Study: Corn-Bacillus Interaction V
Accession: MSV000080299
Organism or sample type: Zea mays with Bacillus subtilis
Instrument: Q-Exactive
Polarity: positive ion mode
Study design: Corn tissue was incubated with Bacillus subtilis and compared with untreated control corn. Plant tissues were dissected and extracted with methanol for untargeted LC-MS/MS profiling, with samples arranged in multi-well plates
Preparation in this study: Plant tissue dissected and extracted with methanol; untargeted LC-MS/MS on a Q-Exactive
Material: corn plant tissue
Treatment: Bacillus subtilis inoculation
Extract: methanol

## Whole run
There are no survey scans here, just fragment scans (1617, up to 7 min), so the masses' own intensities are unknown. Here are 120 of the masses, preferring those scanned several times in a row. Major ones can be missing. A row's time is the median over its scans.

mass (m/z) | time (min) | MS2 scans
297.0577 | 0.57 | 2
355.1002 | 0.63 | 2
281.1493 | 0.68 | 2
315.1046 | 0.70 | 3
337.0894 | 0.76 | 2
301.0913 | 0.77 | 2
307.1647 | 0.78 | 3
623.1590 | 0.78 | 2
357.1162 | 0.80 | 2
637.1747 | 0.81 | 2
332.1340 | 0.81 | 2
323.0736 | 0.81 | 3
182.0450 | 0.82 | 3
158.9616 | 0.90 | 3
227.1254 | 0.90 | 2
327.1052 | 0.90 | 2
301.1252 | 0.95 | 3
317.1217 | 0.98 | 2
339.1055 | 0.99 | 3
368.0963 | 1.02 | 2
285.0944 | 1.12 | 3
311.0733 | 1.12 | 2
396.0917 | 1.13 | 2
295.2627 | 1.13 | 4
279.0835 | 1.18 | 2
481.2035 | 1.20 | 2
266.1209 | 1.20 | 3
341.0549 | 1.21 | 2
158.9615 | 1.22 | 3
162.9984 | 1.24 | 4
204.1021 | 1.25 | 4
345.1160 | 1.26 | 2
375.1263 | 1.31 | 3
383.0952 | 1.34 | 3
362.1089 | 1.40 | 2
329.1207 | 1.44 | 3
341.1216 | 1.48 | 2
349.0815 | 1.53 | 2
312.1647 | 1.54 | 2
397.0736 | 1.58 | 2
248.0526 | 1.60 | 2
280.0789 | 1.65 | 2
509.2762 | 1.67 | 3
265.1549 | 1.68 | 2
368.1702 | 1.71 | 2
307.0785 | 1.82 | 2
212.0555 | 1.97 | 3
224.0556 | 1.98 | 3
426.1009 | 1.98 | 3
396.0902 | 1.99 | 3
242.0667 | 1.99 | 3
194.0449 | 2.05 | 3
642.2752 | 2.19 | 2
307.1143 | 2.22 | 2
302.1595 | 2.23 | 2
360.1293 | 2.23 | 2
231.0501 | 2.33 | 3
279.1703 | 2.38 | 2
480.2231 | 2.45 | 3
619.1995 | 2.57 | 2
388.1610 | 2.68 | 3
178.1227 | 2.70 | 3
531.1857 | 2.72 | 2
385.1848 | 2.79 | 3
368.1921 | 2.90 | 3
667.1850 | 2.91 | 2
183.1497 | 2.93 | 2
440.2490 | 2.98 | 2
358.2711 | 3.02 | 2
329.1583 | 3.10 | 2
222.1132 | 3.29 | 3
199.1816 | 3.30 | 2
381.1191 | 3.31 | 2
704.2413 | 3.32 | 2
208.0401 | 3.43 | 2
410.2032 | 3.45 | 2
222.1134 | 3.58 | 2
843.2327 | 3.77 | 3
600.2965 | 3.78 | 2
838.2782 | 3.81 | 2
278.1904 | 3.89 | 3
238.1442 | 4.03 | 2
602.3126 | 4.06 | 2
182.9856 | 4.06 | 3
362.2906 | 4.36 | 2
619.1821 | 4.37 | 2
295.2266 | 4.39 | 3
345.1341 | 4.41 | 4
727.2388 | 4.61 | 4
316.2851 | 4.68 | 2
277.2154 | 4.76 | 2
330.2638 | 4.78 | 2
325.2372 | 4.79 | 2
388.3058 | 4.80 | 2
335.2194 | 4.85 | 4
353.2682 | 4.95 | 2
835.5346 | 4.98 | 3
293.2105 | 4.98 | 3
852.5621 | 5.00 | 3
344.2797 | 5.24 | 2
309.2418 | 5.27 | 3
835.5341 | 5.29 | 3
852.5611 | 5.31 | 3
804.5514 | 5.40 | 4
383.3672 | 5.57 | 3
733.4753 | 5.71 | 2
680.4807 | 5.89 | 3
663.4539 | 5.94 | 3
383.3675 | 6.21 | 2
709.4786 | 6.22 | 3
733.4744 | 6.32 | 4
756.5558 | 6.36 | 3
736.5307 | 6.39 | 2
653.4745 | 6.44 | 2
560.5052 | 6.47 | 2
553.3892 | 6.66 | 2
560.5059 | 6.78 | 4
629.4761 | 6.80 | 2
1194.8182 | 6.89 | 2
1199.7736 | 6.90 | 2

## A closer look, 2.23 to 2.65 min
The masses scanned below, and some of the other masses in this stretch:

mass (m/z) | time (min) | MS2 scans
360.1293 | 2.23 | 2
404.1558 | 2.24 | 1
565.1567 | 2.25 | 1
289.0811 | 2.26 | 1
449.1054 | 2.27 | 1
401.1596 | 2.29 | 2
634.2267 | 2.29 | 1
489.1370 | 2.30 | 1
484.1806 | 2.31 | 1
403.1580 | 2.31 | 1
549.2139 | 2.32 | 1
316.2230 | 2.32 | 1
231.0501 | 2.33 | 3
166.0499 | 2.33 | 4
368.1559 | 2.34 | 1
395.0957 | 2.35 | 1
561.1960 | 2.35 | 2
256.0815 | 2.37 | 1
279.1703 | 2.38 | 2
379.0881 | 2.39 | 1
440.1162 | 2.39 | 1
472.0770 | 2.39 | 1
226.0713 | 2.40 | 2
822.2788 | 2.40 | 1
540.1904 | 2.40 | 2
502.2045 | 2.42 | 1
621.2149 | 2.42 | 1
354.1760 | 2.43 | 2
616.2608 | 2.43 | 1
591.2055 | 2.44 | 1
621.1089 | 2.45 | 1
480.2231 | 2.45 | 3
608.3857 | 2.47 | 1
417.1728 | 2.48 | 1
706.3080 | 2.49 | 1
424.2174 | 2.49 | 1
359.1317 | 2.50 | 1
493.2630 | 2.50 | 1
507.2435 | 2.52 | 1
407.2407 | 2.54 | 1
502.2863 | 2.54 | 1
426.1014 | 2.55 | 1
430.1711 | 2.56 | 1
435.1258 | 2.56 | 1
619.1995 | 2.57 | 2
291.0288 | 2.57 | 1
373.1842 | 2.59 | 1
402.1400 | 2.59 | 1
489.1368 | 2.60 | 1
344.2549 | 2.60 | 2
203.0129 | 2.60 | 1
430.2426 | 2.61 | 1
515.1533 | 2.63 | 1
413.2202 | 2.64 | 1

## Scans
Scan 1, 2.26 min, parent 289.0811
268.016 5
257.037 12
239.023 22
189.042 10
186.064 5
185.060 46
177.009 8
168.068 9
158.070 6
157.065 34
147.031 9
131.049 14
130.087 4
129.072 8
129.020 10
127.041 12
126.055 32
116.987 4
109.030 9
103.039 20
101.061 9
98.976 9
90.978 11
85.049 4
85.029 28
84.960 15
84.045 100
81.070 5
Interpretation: By mass alone: 126.055 C6H8NO2+, 103.039 C4H7O3+, 85.029 C4H5O2+, 84.045 C4H6NO+, 81.070 C6H9+. Possible markers: 84.045 (glutamate or glutamine fragment). Formula candidates: C14H13N2O5+, score 0.09.

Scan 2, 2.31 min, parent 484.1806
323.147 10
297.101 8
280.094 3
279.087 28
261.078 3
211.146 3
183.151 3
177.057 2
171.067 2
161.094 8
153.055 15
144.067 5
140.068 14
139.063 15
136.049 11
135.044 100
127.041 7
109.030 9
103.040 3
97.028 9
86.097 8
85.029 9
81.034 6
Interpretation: Tentative composition C22H30NO11+.
Peaks: m/z 81.034 C5H5O+ | m/z 85.029 C4H5O2+ | m/z 97.028 C5H5O2+ | m/z 135.044 C8H7O2+ | m/z 153.055 C8H9O3+ | m/z 279.087 C14H15O6+

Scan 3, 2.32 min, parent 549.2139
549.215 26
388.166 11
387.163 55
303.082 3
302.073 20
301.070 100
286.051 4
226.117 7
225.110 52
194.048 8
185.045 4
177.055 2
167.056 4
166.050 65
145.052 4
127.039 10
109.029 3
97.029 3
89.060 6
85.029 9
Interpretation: Precursor loses C6H10O5 to 387.163, C12H20O10 to 225.110. By mass alone: 127.039 C6H7O3+, 89.060 C4H9O2+, 85.029 C4H5O2+.

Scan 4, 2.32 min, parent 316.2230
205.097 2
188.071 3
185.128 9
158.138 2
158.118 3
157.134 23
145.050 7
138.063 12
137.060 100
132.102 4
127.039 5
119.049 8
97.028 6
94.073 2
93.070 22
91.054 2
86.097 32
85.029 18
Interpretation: Ion C15H30N3O4+, likely [M+H]+ of C15H29N3O4; structure open. This scan alone may not settle the call.
Ranked candidates for C15H29N3O4 [M+H]+: Leu-Ala-Leu, CC(C)CC(N)C(=O)NC(C)C(=O)NC(CC(C)C)C(=O)O 0.12 | Ala-Ile-Ile, CCC(C)C(NC(=O)C(NC(=O)C(C)N)C(C)CC)C(=O)O 0.05 | Ile-Ala-Ile, CCC(C)C(N)C(=O)NC(C)C(=O)NC(C(=O)O)C(C)CC 0.05 | Ala-Leu-Leu, CC(C)CC(NC(=O)C(CC(C)C)NC(=O)C(C)N)C(=O)O 0.05 | Ala-Ile-Leu, CCC(C)C(NC(=O)C(C)N)C(=O)NC(CC(C)C)C(=O)O 0.03 | not listed 0.70
Peaks: m/z 85.029 C4H5O2+ | m/z 86.097 C5H12N+ | m/z 93.070 C7H9+ | m/z 97.028 C5H5O2+ | m/z 119.049 C8H7O+ | m/z 127.039 C6H7O3+ | m/z 132.102 C6H14NO2+ | m/z 137.060 C8H9O2+ | m/z 145.050 C6H9O4+ | m/z 157.134 C8H17N2O+ | m/z 185.128 C9H17N2O2+

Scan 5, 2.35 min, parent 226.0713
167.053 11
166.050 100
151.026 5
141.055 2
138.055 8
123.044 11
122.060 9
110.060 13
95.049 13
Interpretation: Composition C10H12NO5+; not identified further.
Peaks: m/z 95.049 C6H7O+ | m/z 110.060 C6H8NO+ | m/z 122.060 C7H8NO+ | m/z 123.044 C7H7O2+ | m/z 138.055 C7H8NO2+ (C3H4O3 lost) | m/z 166.050 C8H8NO3+ (C2H4O2 lost)

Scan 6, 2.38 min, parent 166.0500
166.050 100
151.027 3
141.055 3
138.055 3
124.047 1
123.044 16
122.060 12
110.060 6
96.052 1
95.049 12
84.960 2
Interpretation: C8H7NO3, [M+H]+: Coixol or an isomer (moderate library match). COc1ccc2[nH]c(=O)oc2c1.
Peaks: m/z 95.049 C6H7O+ (C2HNO2 lost) | m/z 110.060 C6H8NO+ (C2O2 lost) | m/z 122.060 C7H8NO+ (CO2 lost) | m/z 123.044 C7H7O2+ (HNCO lost) | m/z 138.055 C7H8NO2+ (CO lost) | m/z 151.027 C7H5NO3+• | m/z 166.050 C8H8NO3+ (precursor)

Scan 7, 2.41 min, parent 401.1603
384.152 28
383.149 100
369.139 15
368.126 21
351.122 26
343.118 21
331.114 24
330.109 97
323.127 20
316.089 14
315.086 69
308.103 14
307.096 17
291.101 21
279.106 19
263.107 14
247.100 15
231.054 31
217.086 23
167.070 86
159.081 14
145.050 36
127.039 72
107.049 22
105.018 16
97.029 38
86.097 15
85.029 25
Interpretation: Formula C22H24O7 ([M+H]+), rings plus double bonds: 11. No structure assigned.
Peaks: m/z 85.029 C4H5O2+ | m/z 97.029 C5H5O2+ | m/z 105.018 C3H5O4+ | m/z 107.049 C7H7O+ | m/z 127.039 C6H7O3+ | m/z 145.050 C6H9O4+ | m/z 159.081 C11H11O+ | m/z 167.070 C9H11O3+ | m/z 217.086 C13H13O3+ | m/z 263.107 C18H15O2+ | m/z 291.101 C19H15O3+ | m/z 307.096 C19H15O4+ | m/z 308.103 C19H16O4+• | m/z 315.086 C17H15O6+ (C5H10O lost) | m/z 323.127 C20H19O4+ (C2H6O3 lost) | m/z 330.109 C18H18O6+• | m/z 343.118 C19H19O6+ (C3H6O lost) | m/z 351.122 C21H19O5+ | m/z 368.126 C21H20O6+• | m/z 383.149 C22H23O6+ (H2O lost)

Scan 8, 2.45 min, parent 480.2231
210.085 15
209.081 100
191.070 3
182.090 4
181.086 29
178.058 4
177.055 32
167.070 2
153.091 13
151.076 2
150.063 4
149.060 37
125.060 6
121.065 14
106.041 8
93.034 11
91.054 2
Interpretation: Ion C24H34NO9+, likely [M+NH4]+ of C24H30O9; structure open.
Peaks: m/z 93.034 C6H5O+ | m/z 121.065 C8H9O+ | m/z 125.060 C7H9O2+ | m/z 149.060 C9H9O2+ | m/z 153.091 C9H13O2+ | m/z 177.055 C10H9O3+ | m/z 181.086 C10H13O3+ | m/z 209.081 C11H13O4+

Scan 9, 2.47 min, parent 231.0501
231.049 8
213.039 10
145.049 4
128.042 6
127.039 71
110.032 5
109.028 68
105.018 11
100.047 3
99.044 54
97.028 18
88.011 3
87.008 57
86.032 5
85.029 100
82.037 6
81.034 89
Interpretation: Composition C9H11O7+; not identified further.
Peaks: m/z 81.034 C5H5O+ | m/z 85.029 C4H5O2+ | m/z 87.008 C3H3O3+ | m/z 97.028 C5H5O2+ | m/z 99.044 C5H7O2+ | m/z 105.018 C3H5O4+ | m/z 109.028 C6H5O2+ | m/z 127.039 C6H7O3+ | m/z 213.039 C9H9O6+ (H2O lost) | m/z 231.049 C9H11O7+ (precursor)

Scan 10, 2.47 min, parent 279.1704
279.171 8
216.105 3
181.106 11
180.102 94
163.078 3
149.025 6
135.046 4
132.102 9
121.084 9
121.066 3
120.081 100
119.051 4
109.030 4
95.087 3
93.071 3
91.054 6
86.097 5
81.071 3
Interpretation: Ion C15H23N2O3+, likely [M+H]+ of C15H22N2O3; structure open.
Peaks: m/z 86.097 C5H12N+ | m/z 91.054 C7H7+ | m/z 120.081 C8H10N+ | m/z 132.102 C6H14NO2+ | m/z 180.102 C10H14NO2+ (C5H9NO lost) | m/z 279.171 C15H23N2O3+ (precursor)

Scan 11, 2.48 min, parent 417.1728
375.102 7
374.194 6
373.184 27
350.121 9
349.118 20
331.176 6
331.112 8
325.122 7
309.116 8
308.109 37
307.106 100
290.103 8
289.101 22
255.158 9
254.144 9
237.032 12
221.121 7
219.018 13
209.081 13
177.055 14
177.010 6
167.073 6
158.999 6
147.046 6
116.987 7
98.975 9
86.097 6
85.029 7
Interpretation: Precursor loses CO2 to 373.184. By mass alone: 86.097 C5H12N+.

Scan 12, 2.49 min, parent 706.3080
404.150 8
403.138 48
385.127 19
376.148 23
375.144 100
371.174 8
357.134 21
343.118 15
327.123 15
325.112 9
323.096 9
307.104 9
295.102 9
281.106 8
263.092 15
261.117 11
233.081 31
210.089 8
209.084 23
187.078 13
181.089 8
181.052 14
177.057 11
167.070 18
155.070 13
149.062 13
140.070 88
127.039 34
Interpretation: Composition C35H48NO14+; not identified further. This scan alone may not settle the call.
Peaks: m/z 127.039 C6H7O3+ | m/z 155.070 C8H11O3+ | m/z 167.070 C9H11O3+ | m/z 177.057 C13H7N+• | m/z 181.052 C12H7NO+• | m/z 209.084 C14H11NO+• | m/z 233.081 C13H13O4+ | m/z 263.092 C14H15O5+ | m/z 295.102 C11H19O9+ | m/z 307.104 C12H19O9+ | m/z 323.096 C12H19O10+ | m/z 325.112 C12H21O10+ | m/z 327.123 C19H19O5+ | m/z 343.118 C19H19O6+ | m/z 357.134 C20H21O6+ | m/z 375.144 C20H23O7+ | m/z 385.127 C21H21O7+ | m/z 403.138 C21H23O8+

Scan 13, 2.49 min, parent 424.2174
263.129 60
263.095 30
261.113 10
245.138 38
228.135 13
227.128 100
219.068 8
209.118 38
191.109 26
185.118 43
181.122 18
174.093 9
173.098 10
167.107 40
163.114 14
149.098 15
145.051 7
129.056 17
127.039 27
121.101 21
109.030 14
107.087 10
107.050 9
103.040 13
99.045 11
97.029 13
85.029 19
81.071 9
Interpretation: Ion C18H34NO10+, likely [M+NH4]+ of C18H30O10; structure open.
Peaks: m/z 81.071 C6H9+ | m/z 99.045 C5H7O2+ | m/z 121.101 C9H13+ | m/z 127.039 C6H7O3+ | m/z 145.051 C6H9O4+ | m/z 167.107 C10H15O2+ | m/z 181.122 C11H17O2+ | m/z 185.118 C10H17O3+ | m/z 209.118 C12H17O3+ | m/z 227.128 C12H19O4+ | m/z 245.138 C12H21O5+ | m/z 261.113 C15H17O4+

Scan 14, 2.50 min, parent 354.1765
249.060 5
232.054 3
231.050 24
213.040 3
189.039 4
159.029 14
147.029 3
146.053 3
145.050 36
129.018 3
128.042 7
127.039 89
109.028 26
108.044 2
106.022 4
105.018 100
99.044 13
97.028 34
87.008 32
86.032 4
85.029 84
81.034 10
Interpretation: Ion C14H28NO9+, likely [M+NH4]+ of C14H24O9; structure open. Class: Fatty Acyls.
Ranked candidates for C14H24O9 [M+NH4]+: CC(C)CCOC1OC(COC(=O)CC(=O)O)C(O)C(O)C1O (in silico) 0.07 | CCCCCOC1OC(COC(=O)CC(=O)O)C(O)C(O)C1O (in silico) 0.05 | not listed 0.88
Peaks: m/z 81.034 C5H5O+ | m/z 85.029 C4H5O2+ | m/z 87.008 C3H3O3+ | m/z 97.028 C5H5O2+ | m/z 99.044 C5H7O2+ | m/z 105.018 C3H5O4+ | m/z 109.028 C6H5O2+ | m/z 127.039 C6H7O3+ | m/z 145.050 C6H9O4+ | m/z 159.029 C6H7O5+ | m/z 189.039 C7H9O6+

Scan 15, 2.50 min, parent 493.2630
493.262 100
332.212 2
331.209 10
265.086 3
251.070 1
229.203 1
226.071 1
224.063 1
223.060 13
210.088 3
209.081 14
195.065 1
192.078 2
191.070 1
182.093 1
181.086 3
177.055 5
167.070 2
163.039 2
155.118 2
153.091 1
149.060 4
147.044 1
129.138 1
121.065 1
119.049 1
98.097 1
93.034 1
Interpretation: Tentative composition C21H42NaO11+. This scan alone may not settle the call.
Peaks: m/z 93.034 C6H5O+ | m/z 119.049 C8H7O+ | m/z 121.065 C8H9O+ | m/z 147.044 C9H7O2+ | m/z 149.060 C9H9O2+ | m/z 153.091 C9H13O2+ | m/z 163.039 C9H7O3+ | m/z 167.070 C9H11O3+ | m/z 177.055 C10H9O3+ | m/z 181.086 C10H13O3+ | m/z 182.093 C10H14O3+• | m/z 191.070 C11H11O3+ | m/z 192.078 C11H12O3+• | m/z 195.065 C10H11O4+ | m/z 209.081 C11H13O4+ | m/z 223.060 C11H11O5+ | m/z 331.209 C15H32NaO6+ | m/z 493.262 C21H42NaO11+ (precursor)

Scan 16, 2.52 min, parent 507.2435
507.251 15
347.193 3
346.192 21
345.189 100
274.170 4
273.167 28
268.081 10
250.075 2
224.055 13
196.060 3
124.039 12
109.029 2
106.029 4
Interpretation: Ion C21H40NaO12+, likely [M+Na]+ of C21H40O12; structure open.
Peaks: m/z 273.167 C12H26NaO5+ | m/z 345.189 C15H30NaO7+

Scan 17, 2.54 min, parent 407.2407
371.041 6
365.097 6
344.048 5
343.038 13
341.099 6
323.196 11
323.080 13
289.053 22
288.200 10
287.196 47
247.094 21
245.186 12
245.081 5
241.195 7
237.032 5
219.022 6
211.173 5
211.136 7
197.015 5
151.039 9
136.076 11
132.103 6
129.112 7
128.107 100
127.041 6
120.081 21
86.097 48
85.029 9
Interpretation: By mass alone: 128.107 C7H14NO+, 120.081 C8H10N+, 86.097 C5H12N+. Possible markers: 120.081 (phenylalanine immonium), 86.097 (leucine or isoleucine immonium).

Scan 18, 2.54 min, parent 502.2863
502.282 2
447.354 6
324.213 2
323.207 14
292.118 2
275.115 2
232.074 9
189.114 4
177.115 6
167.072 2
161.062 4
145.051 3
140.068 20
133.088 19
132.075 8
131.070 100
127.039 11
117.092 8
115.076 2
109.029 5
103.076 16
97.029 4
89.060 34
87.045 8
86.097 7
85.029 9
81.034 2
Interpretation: Comes out with scan 16, and the two masses fit one molecule, C21H40O12, as [M+Na]+ there and [M+NH4]+ here. So this ion is probably C21H44NO12+.
Peaks: m/z 85.029 C4H5O2+ | m/z 87.045 C4H7O2+ | m/z 89.060 C4H9O2+ | m/z 103.076 C5H11O2+ | m/z 109.029 C6H5O2+ | m/z 127.039 C6H7O3+ | m/z 131.070 C6H11O3+ | m/z 323.207 C15H31O7+ | m/z 502.282 C21H44NO12+ (precursor)

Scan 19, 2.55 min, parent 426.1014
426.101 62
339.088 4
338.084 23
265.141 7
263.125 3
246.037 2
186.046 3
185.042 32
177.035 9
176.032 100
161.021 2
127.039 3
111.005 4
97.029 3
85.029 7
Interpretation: Ion C16H21NNaO11+, likely [M+Na]+ of C16H21NO11; structure open.
Peaks: m/z 85.029 C4H5O2+ | m/z 111.005 C3H4NaO3+ | m/z 176.032 C7H7NNaO3+ | m/z 185.042 C6H10NaO5+ | m/z 338.084 C13H17NNaO8+ (C3H4O3 lost) | m/z 426.101 C16H21NNaO11+ (precursor)

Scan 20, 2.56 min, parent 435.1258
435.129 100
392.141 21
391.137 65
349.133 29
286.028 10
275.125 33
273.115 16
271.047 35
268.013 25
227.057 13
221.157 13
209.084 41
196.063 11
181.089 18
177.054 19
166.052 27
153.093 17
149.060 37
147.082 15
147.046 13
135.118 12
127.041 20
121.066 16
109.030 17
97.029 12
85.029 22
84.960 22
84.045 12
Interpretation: Tentative composition C19H24NaO10+. This scan alone may not settle the call.

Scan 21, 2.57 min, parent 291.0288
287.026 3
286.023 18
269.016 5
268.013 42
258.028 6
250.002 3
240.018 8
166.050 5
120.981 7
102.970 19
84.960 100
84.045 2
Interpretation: Probably not a sample metabolite as such: calcium adduct ion, CaC11H11N2O5+.

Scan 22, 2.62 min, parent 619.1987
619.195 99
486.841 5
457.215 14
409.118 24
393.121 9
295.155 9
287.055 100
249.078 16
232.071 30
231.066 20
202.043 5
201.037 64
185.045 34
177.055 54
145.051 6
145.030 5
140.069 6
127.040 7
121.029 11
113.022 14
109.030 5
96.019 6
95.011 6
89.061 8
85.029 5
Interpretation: By mass alone: 145.051 C7H5N4+, 96.019 C3H2N3O+, 89.061 C4H9O2+, 85.029 C4H5O2+.

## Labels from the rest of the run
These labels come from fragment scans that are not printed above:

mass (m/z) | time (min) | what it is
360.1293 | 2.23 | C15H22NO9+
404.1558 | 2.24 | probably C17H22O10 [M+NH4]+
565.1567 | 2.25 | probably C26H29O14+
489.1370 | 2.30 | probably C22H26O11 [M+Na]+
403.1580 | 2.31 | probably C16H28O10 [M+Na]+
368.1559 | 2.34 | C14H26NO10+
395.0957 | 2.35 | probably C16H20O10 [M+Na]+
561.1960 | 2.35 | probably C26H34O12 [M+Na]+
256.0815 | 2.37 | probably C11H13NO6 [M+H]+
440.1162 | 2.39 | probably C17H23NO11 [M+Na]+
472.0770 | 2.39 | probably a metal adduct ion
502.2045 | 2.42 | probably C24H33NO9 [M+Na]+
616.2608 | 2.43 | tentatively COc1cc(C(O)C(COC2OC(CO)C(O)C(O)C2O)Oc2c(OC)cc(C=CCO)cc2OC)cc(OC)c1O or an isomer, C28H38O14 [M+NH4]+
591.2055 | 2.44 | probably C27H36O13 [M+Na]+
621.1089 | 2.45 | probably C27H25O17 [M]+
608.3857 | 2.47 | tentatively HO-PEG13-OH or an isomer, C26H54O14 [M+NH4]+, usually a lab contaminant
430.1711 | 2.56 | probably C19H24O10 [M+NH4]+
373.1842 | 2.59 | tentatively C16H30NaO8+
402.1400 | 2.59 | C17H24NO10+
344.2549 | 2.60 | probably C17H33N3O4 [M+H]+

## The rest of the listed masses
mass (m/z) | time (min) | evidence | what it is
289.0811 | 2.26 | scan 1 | unassigned
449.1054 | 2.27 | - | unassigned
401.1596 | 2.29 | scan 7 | probably C22H24O7 [M+H]+
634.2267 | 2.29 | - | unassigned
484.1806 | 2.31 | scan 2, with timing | probably [M+NH4]+ of the molecule that gives 489.1370 (C22H26O11)
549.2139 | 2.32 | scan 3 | unassigned
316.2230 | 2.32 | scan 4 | probably C15H29N3O4 [M+H]+
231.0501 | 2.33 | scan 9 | C9H11O7+
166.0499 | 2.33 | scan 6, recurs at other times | tentatively Coixol or an isomer, C8H7NO3 [M+H]+ (perhaps background, or a peak's tail)
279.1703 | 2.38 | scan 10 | probably C15H22N2O3 [M+H]+
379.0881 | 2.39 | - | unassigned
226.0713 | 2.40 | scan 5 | C10H12NO5+
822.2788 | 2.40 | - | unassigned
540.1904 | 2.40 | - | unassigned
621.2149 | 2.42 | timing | probably [M+Na]+ of the molecule that gives 616.2608 (C28H38O14)
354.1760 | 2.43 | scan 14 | probably C14H24O9 [M+NH4]+
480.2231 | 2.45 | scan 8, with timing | probably [M+H]+ of the molecule that gives 502.2045 (C24H33NO9)
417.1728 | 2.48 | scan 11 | unassigned
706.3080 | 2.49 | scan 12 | probably C35H48NO14+
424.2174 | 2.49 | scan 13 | probably C18H30O10 [M+NH4]+
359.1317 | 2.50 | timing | probably [M+Na]+ of the molecule that gives 354.1760 (C14H24O9)
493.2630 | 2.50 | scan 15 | tentatively C21H42NaO11+
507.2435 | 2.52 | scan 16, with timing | probably [M+Na]+ of the molecule that gives 502.2863 (C21H40O12)
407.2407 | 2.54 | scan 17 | unassigned
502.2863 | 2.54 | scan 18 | probably C21H40O12 [M+NH4]+
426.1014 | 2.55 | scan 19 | probably C16H21NO11 [M+Na]+
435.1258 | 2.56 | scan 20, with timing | probably [M+Na]+ of the molecule that gives 430.1711 (C19H24O10)
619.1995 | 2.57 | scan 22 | unassigned
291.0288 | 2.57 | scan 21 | probably a calcium adduct ion
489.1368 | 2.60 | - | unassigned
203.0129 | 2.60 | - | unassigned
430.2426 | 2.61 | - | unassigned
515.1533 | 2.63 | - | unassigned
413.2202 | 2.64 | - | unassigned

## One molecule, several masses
- At 2.30 min, 2 masses probably come from one molecule, C22H26O11: 489.1370 [M+Na]+ and 484.1806 [M+NH4]+.
- At 2.42 min, 2 masses probably come from one molecule, C24H33NO9: 502.2045 [M+Na]+ and 480.2231 [M+H]+.
- At 2.43 min, 2 masses probably come from one molecule, C14H24O9: 354.1760 [M+NH4]+ and 359.1317 [M+Na]+.
- At 2.43 min, 2 masses probably come from one molecule, tentatively COc1cc(C(O)C(COC2OC(CO)C(O)C(O)C2O)Oc2c(OC)cc(C=CCO)cc2OC)cc(OC)c1O or an isomer (C28H38O14): 616.2608 [M+NH4]+ and 621.2149 [M+Na]+.
- At 2.54 min, 2 masses probably come from one molecule, C21H40O12: 502.2863 [M+NH4]+ and 507.2435 [M+Na]+.
- At 2.56 min, 2 masses probably come from one molecule, C19H24O10: 430.1711 [M+NH4]+ and 435.1258 [M+Na]+.